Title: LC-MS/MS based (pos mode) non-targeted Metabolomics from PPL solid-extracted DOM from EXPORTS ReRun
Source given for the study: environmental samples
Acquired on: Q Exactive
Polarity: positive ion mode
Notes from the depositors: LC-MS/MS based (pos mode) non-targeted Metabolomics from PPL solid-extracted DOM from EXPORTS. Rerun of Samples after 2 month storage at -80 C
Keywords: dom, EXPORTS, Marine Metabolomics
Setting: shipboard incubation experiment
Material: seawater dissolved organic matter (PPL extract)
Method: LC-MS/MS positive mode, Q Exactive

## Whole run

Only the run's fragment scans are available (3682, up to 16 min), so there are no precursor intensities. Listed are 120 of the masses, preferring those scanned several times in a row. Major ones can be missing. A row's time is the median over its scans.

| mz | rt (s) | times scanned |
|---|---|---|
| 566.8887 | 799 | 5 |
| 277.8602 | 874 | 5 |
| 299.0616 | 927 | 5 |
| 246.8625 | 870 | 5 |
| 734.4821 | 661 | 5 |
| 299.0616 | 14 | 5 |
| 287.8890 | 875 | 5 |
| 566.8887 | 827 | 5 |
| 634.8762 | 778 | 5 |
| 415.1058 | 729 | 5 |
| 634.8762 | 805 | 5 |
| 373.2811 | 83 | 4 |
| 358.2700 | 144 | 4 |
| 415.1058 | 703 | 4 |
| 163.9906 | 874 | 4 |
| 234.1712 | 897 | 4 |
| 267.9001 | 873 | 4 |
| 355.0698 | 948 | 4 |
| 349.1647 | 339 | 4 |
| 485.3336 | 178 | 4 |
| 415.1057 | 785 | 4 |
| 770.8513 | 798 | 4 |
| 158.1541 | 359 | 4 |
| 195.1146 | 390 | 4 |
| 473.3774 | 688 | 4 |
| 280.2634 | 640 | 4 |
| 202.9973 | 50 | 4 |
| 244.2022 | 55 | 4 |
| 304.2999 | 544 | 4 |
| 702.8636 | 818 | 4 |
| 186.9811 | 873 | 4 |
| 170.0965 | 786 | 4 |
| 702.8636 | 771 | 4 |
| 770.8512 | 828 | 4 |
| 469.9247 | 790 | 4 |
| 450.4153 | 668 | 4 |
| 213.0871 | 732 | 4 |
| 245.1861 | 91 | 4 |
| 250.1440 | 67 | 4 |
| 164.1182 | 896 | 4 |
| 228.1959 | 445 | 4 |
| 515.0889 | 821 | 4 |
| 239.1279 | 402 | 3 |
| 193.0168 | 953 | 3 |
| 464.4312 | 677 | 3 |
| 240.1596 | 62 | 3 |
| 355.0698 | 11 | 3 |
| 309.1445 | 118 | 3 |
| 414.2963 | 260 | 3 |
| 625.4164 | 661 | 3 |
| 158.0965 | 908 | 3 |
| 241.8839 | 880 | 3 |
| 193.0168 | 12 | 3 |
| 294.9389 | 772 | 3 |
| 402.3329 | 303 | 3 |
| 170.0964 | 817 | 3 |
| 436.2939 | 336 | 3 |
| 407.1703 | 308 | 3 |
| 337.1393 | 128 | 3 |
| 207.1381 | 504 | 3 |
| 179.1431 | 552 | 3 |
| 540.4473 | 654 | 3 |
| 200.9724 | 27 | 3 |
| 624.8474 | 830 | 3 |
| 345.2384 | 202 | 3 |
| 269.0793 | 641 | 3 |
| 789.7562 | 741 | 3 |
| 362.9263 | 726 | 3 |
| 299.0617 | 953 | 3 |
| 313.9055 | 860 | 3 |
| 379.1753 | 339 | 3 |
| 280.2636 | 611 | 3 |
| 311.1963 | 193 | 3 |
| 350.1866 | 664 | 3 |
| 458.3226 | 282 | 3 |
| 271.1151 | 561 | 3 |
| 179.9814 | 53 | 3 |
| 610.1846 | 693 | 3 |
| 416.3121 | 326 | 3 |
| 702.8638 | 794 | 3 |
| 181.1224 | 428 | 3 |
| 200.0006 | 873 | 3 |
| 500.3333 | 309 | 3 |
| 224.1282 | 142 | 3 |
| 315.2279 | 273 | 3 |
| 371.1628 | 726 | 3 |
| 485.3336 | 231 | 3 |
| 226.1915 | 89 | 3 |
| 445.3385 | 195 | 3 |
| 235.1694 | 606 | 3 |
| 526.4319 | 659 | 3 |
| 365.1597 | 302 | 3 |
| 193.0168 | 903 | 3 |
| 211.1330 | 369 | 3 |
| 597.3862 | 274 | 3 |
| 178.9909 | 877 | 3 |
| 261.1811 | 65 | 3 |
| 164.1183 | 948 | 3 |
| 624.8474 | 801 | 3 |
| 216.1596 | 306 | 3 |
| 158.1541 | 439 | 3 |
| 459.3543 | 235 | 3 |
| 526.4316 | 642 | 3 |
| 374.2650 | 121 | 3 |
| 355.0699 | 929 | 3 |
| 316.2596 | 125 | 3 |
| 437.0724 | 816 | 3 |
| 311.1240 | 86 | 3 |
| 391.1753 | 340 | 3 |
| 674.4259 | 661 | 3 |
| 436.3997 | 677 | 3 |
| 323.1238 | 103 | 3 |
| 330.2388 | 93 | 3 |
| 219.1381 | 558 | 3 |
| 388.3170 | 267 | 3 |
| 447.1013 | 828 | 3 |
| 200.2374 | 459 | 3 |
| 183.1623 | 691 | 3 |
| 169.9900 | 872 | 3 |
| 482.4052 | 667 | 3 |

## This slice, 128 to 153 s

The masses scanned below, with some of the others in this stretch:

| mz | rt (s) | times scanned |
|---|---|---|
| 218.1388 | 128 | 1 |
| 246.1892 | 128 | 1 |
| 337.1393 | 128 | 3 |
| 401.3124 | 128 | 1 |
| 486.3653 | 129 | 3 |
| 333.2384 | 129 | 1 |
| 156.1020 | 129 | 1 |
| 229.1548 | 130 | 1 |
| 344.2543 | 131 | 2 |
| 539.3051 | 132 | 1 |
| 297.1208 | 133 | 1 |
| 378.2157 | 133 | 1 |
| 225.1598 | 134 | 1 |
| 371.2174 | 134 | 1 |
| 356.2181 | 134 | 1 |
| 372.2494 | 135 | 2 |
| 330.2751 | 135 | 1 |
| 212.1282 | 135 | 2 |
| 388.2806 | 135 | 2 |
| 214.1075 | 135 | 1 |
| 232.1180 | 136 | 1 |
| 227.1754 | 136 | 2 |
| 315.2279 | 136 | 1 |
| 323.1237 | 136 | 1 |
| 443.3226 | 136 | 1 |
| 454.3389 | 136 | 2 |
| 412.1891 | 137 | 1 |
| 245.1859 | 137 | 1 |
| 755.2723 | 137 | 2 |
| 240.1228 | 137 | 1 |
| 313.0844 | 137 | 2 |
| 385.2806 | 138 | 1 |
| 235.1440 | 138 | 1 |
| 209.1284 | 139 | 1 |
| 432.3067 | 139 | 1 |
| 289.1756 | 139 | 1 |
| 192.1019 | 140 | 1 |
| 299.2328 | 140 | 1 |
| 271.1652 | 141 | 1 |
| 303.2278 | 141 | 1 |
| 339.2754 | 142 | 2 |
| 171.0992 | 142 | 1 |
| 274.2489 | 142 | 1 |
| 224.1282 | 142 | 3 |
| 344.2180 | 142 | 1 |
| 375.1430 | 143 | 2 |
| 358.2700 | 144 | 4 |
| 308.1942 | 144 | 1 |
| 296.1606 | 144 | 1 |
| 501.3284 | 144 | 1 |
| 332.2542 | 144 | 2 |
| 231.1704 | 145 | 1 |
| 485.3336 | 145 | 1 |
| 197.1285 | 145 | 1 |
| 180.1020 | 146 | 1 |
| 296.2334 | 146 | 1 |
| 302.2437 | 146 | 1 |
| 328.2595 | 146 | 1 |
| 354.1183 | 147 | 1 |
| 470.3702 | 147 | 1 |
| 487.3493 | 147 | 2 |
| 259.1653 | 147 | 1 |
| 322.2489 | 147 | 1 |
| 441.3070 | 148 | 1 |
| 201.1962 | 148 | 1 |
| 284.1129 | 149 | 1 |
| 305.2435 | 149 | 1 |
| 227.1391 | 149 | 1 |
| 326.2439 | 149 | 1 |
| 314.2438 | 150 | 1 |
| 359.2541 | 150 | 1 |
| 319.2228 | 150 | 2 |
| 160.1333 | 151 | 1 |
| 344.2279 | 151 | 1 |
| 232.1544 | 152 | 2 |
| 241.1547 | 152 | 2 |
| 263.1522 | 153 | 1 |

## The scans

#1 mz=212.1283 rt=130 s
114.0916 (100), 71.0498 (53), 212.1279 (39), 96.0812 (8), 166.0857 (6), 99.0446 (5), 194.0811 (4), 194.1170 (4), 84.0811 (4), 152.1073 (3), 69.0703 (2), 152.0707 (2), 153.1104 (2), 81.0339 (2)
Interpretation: Ion formula C11H18NO3+; adduct and structure open.
Assigned peaks:
71.0498: C4H7O+
84.0811: C5H10N+
96.0812: C6H10N+
99.0446: C5H7O2+
114.0916: C6H12NO+
212.1279: C11H18NO3+ precursor

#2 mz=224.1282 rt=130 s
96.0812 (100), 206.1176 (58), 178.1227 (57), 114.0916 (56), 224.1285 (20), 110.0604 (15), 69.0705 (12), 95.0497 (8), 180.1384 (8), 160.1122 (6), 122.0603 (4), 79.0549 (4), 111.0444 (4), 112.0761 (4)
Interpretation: Ion formula C12H18NO3+; adduct and structure open.
Assigned peaks:
69.0705: C5H9+
79.0549: C6H7+
95.0497: C6H7O+
96.0812: C6H10N+
110.0604: C6H8NO+
111.0444: C6H7O2+
114.0916: C6H12NO+
122.0603: C7H8NO+
160.1122: C11H14N+
178.1227: C11H16NO+
180.1384: C11H18NO+
206.1176: C12H16NO2+
224.1285: C12H18NO3+ precursor

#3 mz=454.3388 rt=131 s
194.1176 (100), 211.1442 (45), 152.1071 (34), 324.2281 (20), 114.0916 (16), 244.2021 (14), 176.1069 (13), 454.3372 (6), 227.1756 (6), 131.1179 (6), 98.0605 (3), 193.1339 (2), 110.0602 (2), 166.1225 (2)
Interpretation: Small ions: 152.1071 C9H14NO+, 131.1179 C6H15N2O+, 114.0916 C6H12NO+. Formula candidates: C23H44N5O4+, score 0.22.

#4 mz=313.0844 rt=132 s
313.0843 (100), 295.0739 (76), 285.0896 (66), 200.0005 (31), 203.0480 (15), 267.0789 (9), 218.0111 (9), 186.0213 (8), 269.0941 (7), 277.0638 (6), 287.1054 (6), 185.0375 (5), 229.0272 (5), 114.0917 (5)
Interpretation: Losses from the precursor: H2O to 295.0739, CO to 285.0896, CH2O2 to 267.0789. Small ions: 114.0917 C6H12NO+.

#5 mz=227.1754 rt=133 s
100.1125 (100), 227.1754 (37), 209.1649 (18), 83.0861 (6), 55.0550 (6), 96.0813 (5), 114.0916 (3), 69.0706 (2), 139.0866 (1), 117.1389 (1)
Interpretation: Ion formula C12H23N2O2+; adduct and structure open.
Assigned peaks:
55.0550: C4H7+
83.0861: C6H11+
96.0813: C6H10N+
100.1125: C6H14N+
209.1649: C12H21N2O+
227.1754: C12H23N2O2+ precursor

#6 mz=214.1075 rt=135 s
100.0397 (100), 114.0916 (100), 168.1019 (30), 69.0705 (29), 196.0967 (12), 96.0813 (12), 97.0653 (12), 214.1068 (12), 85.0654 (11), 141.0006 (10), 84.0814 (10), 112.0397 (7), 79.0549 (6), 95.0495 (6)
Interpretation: Ion formula C10H16NO4+; adduct and structure open.
Assigned peaks:
69.0705: C5H9+
79.0549: C6H7+
84.0814: C5H10N+
85.0654: C5H9O+
95.0495: C6H7O+
96.0813: C6H10N+
97.0653: C6H9O+
100.0397: C4H6NO2+
112.0397: C5H6NO2+
114.0916: C6H12NO+
168.1019: C9H14NO2+
196.0967: C10H14NO3+
214.1068: C10H16NO4+ precursor

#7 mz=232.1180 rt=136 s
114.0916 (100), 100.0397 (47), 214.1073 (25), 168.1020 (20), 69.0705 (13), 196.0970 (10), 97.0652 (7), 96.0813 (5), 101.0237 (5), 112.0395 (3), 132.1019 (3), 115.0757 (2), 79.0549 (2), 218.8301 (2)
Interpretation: C10H18NO5+; most likely C10H17NO5 as [M+H]+. No structure assigned. Class: Fatty Acyls.
Ranked candidates for C10H17NO5 [M+H]+:
6-(3-carboxypropanoylamino)hexanoic acid, O=C(O)CCCCCNC(=O)CCC(=O)O (in silico), p=0.13
not listed, p=0.87
Assigned peaks:
69.0705: C5H9+
96.0813: C6H10N+
97.0652: C6H9O+
100.0397: C4H6NO2+
101.0237: C4H5O3+
114.0916: C6H12NO+
168.1020: C9H14NO2+
196.0970: C10H14NO3+
214.1073: C10H16NO4+

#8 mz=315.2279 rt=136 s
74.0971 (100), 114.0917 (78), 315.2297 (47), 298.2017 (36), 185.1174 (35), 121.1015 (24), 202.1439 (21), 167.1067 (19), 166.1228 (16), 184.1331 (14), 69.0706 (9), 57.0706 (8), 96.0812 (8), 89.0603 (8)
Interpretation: C16H31N2O4+; most likely C16H30N2O4 as [M+H]+. No structure assigned.
Assigned peaks:
57.0706: C4H9+
69.0706: C5H9+
74.0971: C4H12N+
96.0812: C6H10N+
114.0917: C6H12NO+
121.1015: C9H13+
166.1228: C10H16NO+
167.1067: C10H15O2+
184.1331: C10H18NO2+
185.1174: C10H17O3+
202.1439: C10H20NO3+
298.2017: C16H28NO4+
315.2297: C16H31N2O4+ precursor

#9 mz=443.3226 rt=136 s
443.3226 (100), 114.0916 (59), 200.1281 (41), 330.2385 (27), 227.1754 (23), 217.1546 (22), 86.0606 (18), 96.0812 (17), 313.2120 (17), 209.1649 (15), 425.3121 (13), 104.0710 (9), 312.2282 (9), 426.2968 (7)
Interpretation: C22H43N4O5+; most likely C22H42N4O5 as [M+H]+. No structure assigned.
Ranked candidates for C22H42N4O5 [M+H]+:
NCCCCCC(=O)NCCCCCC(=O)NCCCCCC(=O)NCCCC(=O)O (in silico), p=0.21
not listed, p=0.79
Assigned peaks:
86.0606: C4H8NO+
96.0812: C6H10N+
104.0710: C4H10NO2+
114.0916: C6H12NO+
200.1281: C10H18NO3+
209.1649: C12H21N2O+
217.1546: C10H21N2O3+
227.1754: C12H23N2O2+
312.2282: C16H30N3O3+
426.2968: C22H40N3O5+
443.3226: C22H43N4O5+ precursor

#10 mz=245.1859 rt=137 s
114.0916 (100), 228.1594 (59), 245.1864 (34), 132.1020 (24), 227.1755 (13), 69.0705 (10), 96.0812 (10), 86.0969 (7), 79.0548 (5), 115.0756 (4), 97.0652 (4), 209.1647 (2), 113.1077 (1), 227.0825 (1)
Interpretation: Ion formula C12H25N2O3+; adduct and structure open. Class: Fatty Acyls.
Assigned peaks:
69.0705: C5H9+
79.0548: C6H7+
86.0969: C5H12N+
96.0812: C6H10N+
114.0916: C6H12NO+
132.1020: C6H14NO2+
227.1755: C12H23N2O2+
228.1594: C12H22NO3+
245.1864: C12H25N2O3+ precursor

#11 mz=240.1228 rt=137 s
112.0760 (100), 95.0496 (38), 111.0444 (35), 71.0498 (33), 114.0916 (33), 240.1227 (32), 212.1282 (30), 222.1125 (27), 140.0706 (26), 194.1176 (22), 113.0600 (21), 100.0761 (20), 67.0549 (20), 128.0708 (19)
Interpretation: Ion formula C12H18NO4+; adduct and structure open.
Assigned peaks:
67.0549: C5H7+
71.0498: C4H7O+
95.0496: C6H7O+
100.0761: C5H10NO+
111.0444: C6H7O2+
112.0760: C6H10NO+
113.0600: C6H9O2+
114.0916: C6H12NO+
128.0708: C6H10NO2+
140.0706: C7H10NO2+
194.1176: C11H16NO2+
212.1282: C11H18NO3+
222.1125: C12H16NO3+
240.1227: C12H18NO4+ precursor

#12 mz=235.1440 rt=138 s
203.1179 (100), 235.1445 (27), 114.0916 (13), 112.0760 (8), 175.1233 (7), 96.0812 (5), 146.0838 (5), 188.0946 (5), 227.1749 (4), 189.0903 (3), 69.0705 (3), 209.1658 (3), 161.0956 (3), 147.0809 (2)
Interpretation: Ion formula C13H19N2O2+; adduct and structure open.
Assigned peaks:
96.0812: C6H10N+
112.0760: C6H10NO+
114.0916: C6H12NO+
175.1233: C11H15N2+
203.1179: C12H15N2O+
235.1445: C13H19N2O2+ precursor

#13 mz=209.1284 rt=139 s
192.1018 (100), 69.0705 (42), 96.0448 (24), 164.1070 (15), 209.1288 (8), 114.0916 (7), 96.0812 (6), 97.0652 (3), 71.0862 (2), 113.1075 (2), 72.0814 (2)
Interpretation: Ion formula C11H17N2O2+; adduct and structure open.
Assigned peaks:
69.0705: C5H9+
96.0448: C5H6NO+
96.0812: C6H10N+
114.0916: C6H12NO+
164.1070: C10H14NO+
192.1018: C11H14NO2+
209.1288: C11H17N2O2+ precursor

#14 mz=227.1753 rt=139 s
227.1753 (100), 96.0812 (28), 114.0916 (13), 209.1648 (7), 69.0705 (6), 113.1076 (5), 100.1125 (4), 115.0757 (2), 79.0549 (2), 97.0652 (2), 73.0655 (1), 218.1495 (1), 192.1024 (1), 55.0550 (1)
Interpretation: Ion formula C12H23N2O2+; adduct and structure open.
Assigned peaks:
69.0705: C5H9+
73.0655: C4H9O+
79.0549: C6H7+
96.0812: C6H10N+
97.0652: C6H9O+
100.1125: C6H14N+
113.1076: C6H13N2+
114.0916: C6H12NO+
115.0757: C6H11O2+
209.1648: C12H21N2O+
227.1753: C12H23N2O2+ precursor

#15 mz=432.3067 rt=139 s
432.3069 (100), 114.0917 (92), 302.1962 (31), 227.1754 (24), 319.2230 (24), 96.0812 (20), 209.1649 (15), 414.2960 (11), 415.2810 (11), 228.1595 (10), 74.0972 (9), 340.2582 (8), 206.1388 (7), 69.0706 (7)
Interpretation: C21H42N3O6+; most likely C21H41N3O6 as [M+H]+. No structure assigned.
Assigned peaks:
69.0706: C5H9+
74.0972: C4H12N+
96.0812: C6H10N+
114.0917: C6H12NO+
206.1388: C9H20NO4+
209.1649: C12H21N2O+
227.1754: C12H23N2O2+
228.1595: C12H22NO3+
319.2230: C15H31N2O5+
415.2810: C21H39N2O6+
432.3069: C21H42N3O6+ precursor

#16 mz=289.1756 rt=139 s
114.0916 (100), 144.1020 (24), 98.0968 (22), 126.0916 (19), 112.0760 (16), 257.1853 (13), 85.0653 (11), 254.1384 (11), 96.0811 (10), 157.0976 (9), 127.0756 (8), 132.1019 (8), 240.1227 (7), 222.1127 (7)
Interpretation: Ion formula C13H25N2O5+; adduct and structure open.
Assigned peaks:
85.0653: C5H9O+
96.0811: C6H10N+
98.0968: C6H12N+
112.0760: C6H10NO+
114.0916: C6H12NO+
126.0916: C7H12NO+
127.0756: C7H11O2+
132.1019: C6H14NO2+
144.1020: C7H14NO2+
157.0976: C7H13N2O2+
222.1127: C12H16NO3+

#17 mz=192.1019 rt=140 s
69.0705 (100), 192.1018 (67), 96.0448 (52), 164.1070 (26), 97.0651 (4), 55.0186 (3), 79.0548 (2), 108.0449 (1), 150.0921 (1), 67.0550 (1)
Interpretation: Ion formula C11H14NO2+; adduct and structure open.
Assigned peaks:
69.0705: C5H9+
96.0448: C5H6NO+
164.1070: C10H14NO+
192.1018: C11H14NO2+ precursor

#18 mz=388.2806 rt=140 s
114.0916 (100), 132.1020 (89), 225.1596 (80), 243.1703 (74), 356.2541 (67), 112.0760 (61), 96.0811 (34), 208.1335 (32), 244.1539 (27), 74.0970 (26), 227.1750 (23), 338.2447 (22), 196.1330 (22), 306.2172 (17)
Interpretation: Ion formula C19H38N3O5+; adduct and structure open.
Assigned peaks:
74.0970: C4H12N+
96.0811: C6H10N+
112.0760: C6H10NO+
114.0916: C6H12NO+
132.1020: C6H14NO2+
196.1330: C11H18NO2+
208.1335: C12H18NO2+
225.1596: C12H21N2O2+
243.1703: C12H23N2O3+
338.2447: C18H32N3O3+

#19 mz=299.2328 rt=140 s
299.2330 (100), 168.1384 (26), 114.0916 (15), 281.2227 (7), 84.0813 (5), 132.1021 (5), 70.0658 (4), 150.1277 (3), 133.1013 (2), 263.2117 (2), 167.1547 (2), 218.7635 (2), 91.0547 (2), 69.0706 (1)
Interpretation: Tentative composition C16H31N2O3+.
Assigned peaks:
69.0706: C5H9+
70.0658: C4H8N+
84.0813: C5H10N+
91.0547: C7H7+
114.0916: C6H12NO+
132.1021: C6H14NO2+
133.1013: C10H13+
150.1277: C10H16N+
167.1547: C10H19N2+
168.1384: C10H18NO+
263.2117: C16H27N2O+
281.2227: C16H29N2O2+
299.2330: C16H31N2O3+ precursor

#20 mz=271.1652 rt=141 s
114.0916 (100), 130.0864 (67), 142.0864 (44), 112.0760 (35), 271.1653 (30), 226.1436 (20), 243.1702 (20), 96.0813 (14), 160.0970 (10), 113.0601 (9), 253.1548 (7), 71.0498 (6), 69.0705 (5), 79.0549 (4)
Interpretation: Ion formula C13H23N2O4+; adduct and structure open.
Assigned peaks:
69.0705: C5H9+
71.0498: C4H7O+
79.0549: C6H7+
96.0813: C6H10N+
112.0760: C6H10NO+
113.0601: C6H9O2+
114.0916: C6H12NO+
130.0864: C6H12NO2+
142.0864: C7H12NO2+
160.0970: C7H14NO3+
226.1436: C12H20NO3+
243.1702: C12H23N2O3+
253.1548: C13H21N2O3+
271.1653: C13H23N2O4+ precursor

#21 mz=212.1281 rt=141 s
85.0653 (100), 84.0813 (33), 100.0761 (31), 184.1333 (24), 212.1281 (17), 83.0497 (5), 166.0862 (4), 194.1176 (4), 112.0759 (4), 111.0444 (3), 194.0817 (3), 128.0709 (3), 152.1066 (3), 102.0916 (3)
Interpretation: Ion formula C11H18NO3+; adduct and structure open.
Assigned peaks:
83.0497: C5H7O+
84.0813: C5H10N+
85.0653: C5H9O+
100.0761: C5H10NO+
166.0862: C9H12NO2+
184.1333: C10H18NO2+
194.1176: C11H16NO2+
212.1281: C11H18NO3+ precursor

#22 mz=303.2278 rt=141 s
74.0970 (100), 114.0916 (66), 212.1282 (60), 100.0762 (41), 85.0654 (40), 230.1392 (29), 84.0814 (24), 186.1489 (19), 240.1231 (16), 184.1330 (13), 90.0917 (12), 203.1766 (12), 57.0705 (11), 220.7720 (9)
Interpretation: Ion C15H31N2O4+; neutral C15H30N2O4, RDBE 2; structure open.
Assigned peaks:
57.0705: C4H9+
74.0970: C4H12N+
84.0814: C5H10N+
85.0654: C5H9O+
90.0917: C4H12NO+
100.0762: C5H10NO+
114.0916: C6H12NO+
184.1330: C10H18NO2+
186.1489: C10H20NO2+
203.1766: C10H23N2O2+
230.1392: C11H20NO4+

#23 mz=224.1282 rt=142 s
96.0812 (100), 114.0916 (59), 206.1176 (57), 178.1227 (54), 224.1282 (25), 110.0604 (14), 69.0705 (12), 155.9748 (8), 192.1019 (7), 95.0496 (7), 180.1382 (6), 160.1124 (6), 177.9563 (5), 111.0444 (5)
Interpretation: Ion formula C12H18NO3+; adduct and structure open.
Assigned peaks:
69.0705: C5H9+
95.0496: C6H7O+
96.0812: C6H10N+
110.0604: C6H8NO+
111.0444: C6H7O2+
114.0916: C6H12NO+
160.1124: C11H14N+
178.1227: C11H16NO+
180.1382: C11H18NO+
192.1019: C11H14NO2+
206.1176: C12H16NO2+
224.1282: C12H18NO3+ precursor

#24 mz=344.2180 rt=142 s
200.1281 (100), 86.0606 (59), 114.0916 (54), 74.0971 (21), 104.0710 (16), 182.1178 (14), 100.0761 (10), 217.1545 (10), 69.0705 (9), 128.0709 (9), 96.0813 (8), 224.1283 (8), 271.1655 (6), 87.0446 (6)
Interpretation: Ion formula C16H30N3O5+; adduct and structure open.
Assigned peaks:
69.0705: C5H9+
74.0971: C4H12N+
86.0606: C4H8NO+
87.0446: C4H7O2+
96.0813: C6H10N+
100.0761: C5H10NO+
104.0710: C4H10NO2+
114.0916: C6H12NO+
128.0709: C6H10NO2+
182.1178: C10H16NO2+
200.1281: C10H18NO3+
217.1545: C10H21N2O3+
224.1283: C12H18NO3+
271.1655: C13H23N2O4+

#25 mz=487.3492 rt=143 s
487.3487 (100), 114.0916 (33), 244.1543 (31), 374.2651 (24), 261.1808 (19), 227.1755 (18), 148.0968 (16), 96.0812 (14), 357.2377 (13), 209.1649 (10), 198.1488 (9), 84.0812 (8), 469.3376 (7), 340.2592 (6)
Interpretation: C24H47N4O6+; most likely C24H46N4O6 as [M+H]+. No structure assigned.
Ranked candidates for C24H46N4O6 [M+H]+:
NCCCCCC(=O)NCCCCCC(=O)NCCCCCC(=O)NCCCCC(O)C(=O)O (in silico), p=0.15
not listed, p=0.85
Assigned peaks:
84.0812: C5H10N+
96.0812: C6H10N+
114.0916: C6H12NO+
148.0968: C6H14NO3+
198.1488: C11H20NO2+
209.1649: C12H21N2O+
227.1755: C12H23N2O2+
244.1543: C12H22NO4+
261.1808: C12H25N2O4+
374.2651: C18H36N3O5+
487.3487: C24H47N4O6+ precursor

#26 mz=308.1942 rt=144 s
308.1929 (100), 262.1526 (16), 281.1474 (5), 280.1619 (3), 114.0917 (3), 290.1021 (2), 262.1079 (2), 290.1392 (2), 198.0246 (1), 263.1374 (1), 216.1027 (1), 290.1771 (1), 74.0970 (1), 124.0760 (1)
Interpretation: Losses from the precursor: C2H6O to 262.1526. Small ions: 124.0760 C7H10NO+, 114.0917 C6H12NO+, 74.0970 C4H12N+.

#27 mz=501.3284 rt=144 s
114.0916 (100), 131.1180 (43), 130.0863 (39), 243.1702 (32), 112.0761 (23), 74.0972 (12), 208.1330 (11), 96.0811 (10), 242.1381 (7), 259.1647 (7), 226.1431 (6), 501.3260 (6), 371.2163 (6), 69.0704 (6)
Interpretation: Small ions: 131.1180 C6H15N2O+, 130.0863 C6H12NO2+, 114.0916 C6H12NO+, 112.0761 C6H10NO+, 96.0811 C6H10N+, 69.0704 C5H9+.

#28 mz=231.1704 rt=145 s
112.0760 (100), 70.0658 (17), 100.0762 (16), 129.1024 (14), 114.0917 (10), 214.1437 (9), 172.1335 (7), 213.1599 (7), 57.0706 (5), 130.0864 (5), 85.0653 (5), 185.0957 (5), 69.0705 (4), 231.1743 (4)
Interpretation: Ion formula C11H23N2O3+; adduct and structure open.
Assigned peaks:
57.0706: C4H9+
70.0658: C4H8N+
85.0653: C5H9O+
100.0762: C5H10NO+
112.0760: C6H10NO+
114.0917: C6H12NO+
129.1024: C6H13N2O+
130.0864: C6H12NO2+
172.1335: C9H18NO2+
213.1599: C11H21N2O2+
214.1437: C11H20NO3+

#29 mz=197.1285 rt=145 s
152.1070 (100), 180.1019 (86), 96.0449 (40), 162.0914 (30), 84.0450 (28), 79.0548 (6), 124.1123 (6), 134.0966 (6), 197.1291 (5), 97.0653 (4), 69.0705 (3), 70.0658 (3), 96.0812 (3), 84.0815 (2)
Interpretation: Ion formula C10H17N2O2+; adduct and structure open.
Assigned peaks:
79.0548: C6H7+
84.0450: C4H6NO+
96.0449: C5H6NO+
124.1123: C8H14N+
134.0966: C9H12N+
152.1070: C9H14NO+
162.0914: C10H12NO+
180.1019: C10H14NO2+
197.1291: C10H17N2O2+ precursor

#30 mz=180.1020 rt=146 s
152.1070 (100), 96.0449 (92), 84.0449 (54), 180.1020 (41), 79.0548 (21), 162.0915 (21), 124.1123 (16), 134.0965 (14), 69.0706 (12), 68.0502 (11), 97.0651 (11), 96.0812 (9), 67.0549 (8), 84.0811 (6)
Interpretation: Ion formula C10H14NO2+; adduct and structure open.
Assigned peaks:
67.0549: C5H7+
68.0502: C4H6N+
69.0706: C5H9+
79.0548: C6H7+
84.0449: C4H6NO+
84.0811: C5H10N+
96.0449: C5H6NO+
96.0812: C6H10N+
97.0651: C6H9O+
124.1123: C8H14N+
134.0965: C9H12N+
152.1070: C9H14NO+
162.0915: C10H12NO+
180.1020: C10H14NO2+ precursor

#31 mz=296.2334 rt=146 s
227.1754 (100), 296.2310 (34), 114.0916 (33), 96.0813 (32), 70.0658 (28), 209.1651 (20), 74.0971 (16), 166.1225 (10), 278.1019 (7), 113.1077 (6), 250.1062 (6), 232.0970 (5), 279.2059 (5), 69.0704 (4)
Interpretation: C16H30N3O2+; most likely C16H29N3O2 as [M+H]+. No structure assigned.
Assigned peaks:
69.0704: C5H9+
70.0658: C4H8N+
74.0971: C4H12N+
96.0813: C6H10N+
113.1077: C6H13N2+
114.0916: C6H12NO+
166.1225: C10H16NO+
209.1651: C12H21N2O+
227.1754: C12H23N2O2+
296.2310: C16H30N3O2+ precursor

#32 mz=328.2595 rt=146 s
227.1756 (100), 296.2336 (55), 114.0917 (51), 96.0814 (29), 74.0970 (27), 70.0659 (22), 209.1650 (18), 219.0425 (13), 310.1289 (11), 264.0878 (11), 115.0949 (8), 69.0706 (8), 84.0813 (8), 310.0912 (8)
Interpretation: C17H34N3O3+; most likely C17H33N3O3 as [M+H]+. No structure assigned.
Ranked candidates for C17H33N3O3 [M+H]+:
CC1CN(CC2CN(C)CCO2)CCN1CC1(O)CCCOC1, p=0.18
not listed, p=0.82
Assigned peaks:
69.0706: C5H9+
70.0659: C4H8N+
74.0970: C4H12N+
84.0813: C5H10N+
96.0814: C6H10N+
114.0917: C6H12NO+
209.1650: C12H21N2O+
227.1756: C12H23N2O2+
296.2336: C16H30N3O2+

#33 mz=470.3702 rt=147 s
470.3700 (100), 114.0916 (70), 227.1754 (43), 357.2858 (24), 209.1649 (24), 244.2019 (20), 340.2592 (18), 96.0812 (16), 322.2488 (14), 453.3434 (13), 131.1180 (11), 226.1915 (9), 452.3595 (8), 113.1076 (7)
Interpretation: Ion formula C24H48N5O4+; adduct and structure open.
Assigned peaks:
96.0812: C6H10N+
113.1076: C6H13N2+
114.0916: C6H12NO+
131.1180: C6H15N2O+
209.1649: C12H21N2O+
226.1915: C12H24N3O+
227.1754: C12H23N2O2+
244.2019: C12H26N3O2+
470.3700: C24H48N5O4+ precursor

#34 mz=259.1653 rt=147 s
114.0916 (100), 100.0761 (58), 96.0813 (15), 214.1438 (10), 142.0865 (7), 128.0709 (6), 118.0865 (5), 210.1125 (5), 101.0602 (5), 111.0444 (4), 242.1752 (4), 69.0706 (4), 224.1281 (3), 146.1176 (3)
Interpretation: C12H23N2O4+; most likely C12H22N2O4 as [M+H]+. No structure assigned. Class: Fatty Acyls.
Ranked candidates for C12H22N2O4 [M+H]+:
NC(=O)CCCCC(=O)NCCCCCC(=O)O (in silico), p=0.11
not listed, p=0.89
Assigned peaks:
96.0813: C6H10N+
100.0761: C5H10NO+
101.0602: C5H9O2+
111.0444: C6H7O2+
114.0916: C6H12NO+
118.0865: C5H12NO2+
128.0709: C6H10NO2+
142.0865: C7H12NO2+
210.1125: C11H16NO3+
214.1438: C11H20NO3+

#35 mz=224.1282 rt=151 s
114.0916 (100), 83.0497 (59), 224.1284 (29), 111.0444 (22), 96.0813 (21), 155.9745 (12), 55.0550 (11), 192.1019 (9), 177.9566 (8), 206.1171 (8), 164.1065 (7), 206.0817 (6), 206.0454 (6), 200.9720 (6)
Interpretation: Ion formula C12H18NO3+; adduct and structure open.
Assigned peaks:
55.0550: C4H7+
83.0497: C5H7O+
96.0813: C6H10N+
111.0444: C6H7O2+
114.0916: C6H12NO+
192.1019: C11H14NO2+
224.1284: C12H18NO3+ precursor

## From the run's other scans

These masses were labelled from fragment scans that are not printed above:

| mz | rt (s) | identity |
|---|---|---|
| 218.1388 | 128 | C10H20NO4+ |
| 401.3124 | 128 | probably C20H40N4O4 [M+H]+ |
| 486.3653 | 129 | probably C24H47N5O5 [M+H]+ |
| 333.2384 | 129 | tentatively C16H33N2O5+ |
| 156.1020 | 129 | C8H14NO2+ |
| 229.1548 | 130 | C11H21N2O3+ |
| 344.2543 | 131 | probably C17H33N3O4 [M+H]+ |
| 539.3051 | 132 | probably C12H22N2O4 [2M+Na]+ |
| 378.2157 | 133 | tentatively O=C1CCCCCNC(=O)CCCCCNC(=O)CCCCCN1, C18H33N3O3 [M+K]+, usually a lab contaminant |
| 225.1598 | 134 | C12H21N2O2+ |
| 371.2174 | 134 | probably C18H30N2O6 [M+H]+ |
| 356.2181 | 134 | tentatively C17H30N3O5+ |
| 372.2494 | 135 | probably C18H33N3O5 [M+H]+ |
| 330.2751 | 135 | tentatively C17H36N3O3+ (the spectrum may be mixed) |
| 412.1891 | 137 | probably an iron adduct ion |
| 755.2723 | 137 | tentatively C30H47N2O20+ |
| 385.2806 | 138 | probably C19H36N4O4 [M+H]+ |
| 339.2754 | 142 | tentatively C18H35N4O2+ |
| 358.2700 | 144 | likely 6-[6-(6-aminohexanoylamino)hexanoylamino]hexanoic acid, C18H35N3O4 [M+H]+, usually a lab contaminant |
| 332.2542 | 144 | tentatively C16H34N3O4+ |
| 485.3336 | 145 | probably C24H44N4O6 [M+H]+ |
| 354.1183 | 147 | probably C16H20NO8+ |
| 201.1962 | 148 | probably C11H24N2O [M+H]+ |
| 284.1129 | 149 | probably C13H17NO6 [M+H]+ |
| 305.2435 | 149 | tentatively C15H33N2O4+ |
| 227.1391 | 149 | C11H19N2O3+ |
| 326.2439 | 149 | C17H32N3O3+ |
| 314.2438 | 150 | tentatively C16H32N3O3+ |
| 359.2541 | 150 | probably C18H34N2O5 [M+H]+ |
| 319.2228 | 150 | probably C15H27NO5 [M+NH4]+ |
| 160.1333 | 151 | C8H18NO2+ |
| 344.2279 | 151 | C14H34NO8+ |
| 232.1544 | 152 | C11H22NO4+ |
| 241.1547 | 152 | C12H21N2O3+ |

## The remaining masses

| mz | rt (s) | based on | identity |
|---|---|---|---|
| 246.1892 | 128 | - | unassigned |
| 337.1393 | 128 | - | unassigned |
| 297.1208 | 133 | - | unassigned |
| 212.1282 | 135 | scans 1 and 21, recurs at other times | C11H18NO3+ (perhaps background, or a peak's tail) |
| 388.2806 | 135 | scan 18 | C19H38N3O5+ |
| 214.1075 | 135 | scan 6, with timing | probably [M+H-H2O]+ of the molecule that gives 232.1180 (C10H17NO5) |
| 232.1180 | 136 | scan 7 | probably C10H17NO5 [M+H]+ |
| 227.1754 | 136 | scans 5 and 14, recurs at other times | C12H23N2O2+ (perhaps background, or a peak's tail) |
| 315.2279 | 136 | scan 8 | probably C16H30N2O4 [M+H]+ |
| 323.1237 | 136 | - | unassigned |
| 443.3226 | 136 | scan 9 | probably C22H42N4O5 [M+H]+ |
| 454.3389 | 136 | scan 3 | unassigned |
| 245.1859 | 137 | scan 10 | C12H25N2O3+ |
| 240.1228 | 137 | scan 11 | C12H18NO4+ |
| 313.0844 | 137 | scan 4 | unassigned |
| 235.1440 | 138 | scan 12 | C13H19N2O2+ |
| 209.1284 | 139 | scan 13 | C11H17N2O2+ |
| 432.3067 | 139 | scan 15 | probably C21H41N3O6 [M+H]+ |
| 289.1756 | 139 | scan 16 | C13H25N2O5+ |
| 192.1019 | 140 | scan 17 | C11H14NO2+ |
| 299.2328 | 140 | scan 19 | tentatively C16H31N2O3+ |
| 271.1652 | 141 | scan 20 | C13H23N2O4+ |
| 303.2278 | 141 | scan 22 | C15H31N2O4+ |
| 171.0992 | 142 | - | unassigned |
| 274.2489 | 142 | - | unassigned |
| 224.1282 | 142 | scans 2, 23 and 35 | C12H18NO3+ |
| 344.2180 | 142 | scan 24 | C16H30N3O5+ |
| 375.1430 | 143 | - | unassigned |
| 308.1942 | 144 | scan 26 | unassigned |
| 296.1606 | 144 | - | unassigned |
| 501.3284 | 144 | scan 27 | unassigned |
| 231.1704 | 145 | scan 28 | C11H23N2O3+ |
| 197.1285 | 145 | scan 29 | C10H17N2O2+ |
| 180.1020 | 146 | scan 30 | C10H14NO2+ |
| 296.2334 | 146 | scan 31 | probably C16H29N3O2 [M+H]+ |
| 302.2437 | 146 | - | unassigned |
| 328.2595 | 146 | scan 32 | probably C17H33N3O3 [M+H]+ |
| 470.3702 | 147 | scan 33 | C24H48N5O4+ |
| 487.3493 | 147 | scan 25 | probably C24H46N4O6 [M+H]+ |
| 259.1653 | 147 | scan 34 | probably C12H22N2O4 [M+H]+ |
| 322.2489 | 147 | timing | probably [M+H-2H2O]+ of the molecule that gives 358.2700 (C18H35N3O4), usually a lab contaminant |
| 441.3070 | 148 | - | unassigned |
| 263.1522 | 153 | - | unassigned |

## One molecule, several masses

- At 136 s, 2 masses probably come from one molecule, C10H17NO5: 232.1180 [M+H]+ and 214.1075 [M+H-H2O]+.
- At 144 s, 2 masses probably come from one molecule, likely 6-[6-(6-aminohexanoylamino)hexanoylamino]hexanoic acid (C18H35N3O4), usually a lab contaminant: 358.2700 [M+H]+ and 322.2489 [M+H-2H2O]+.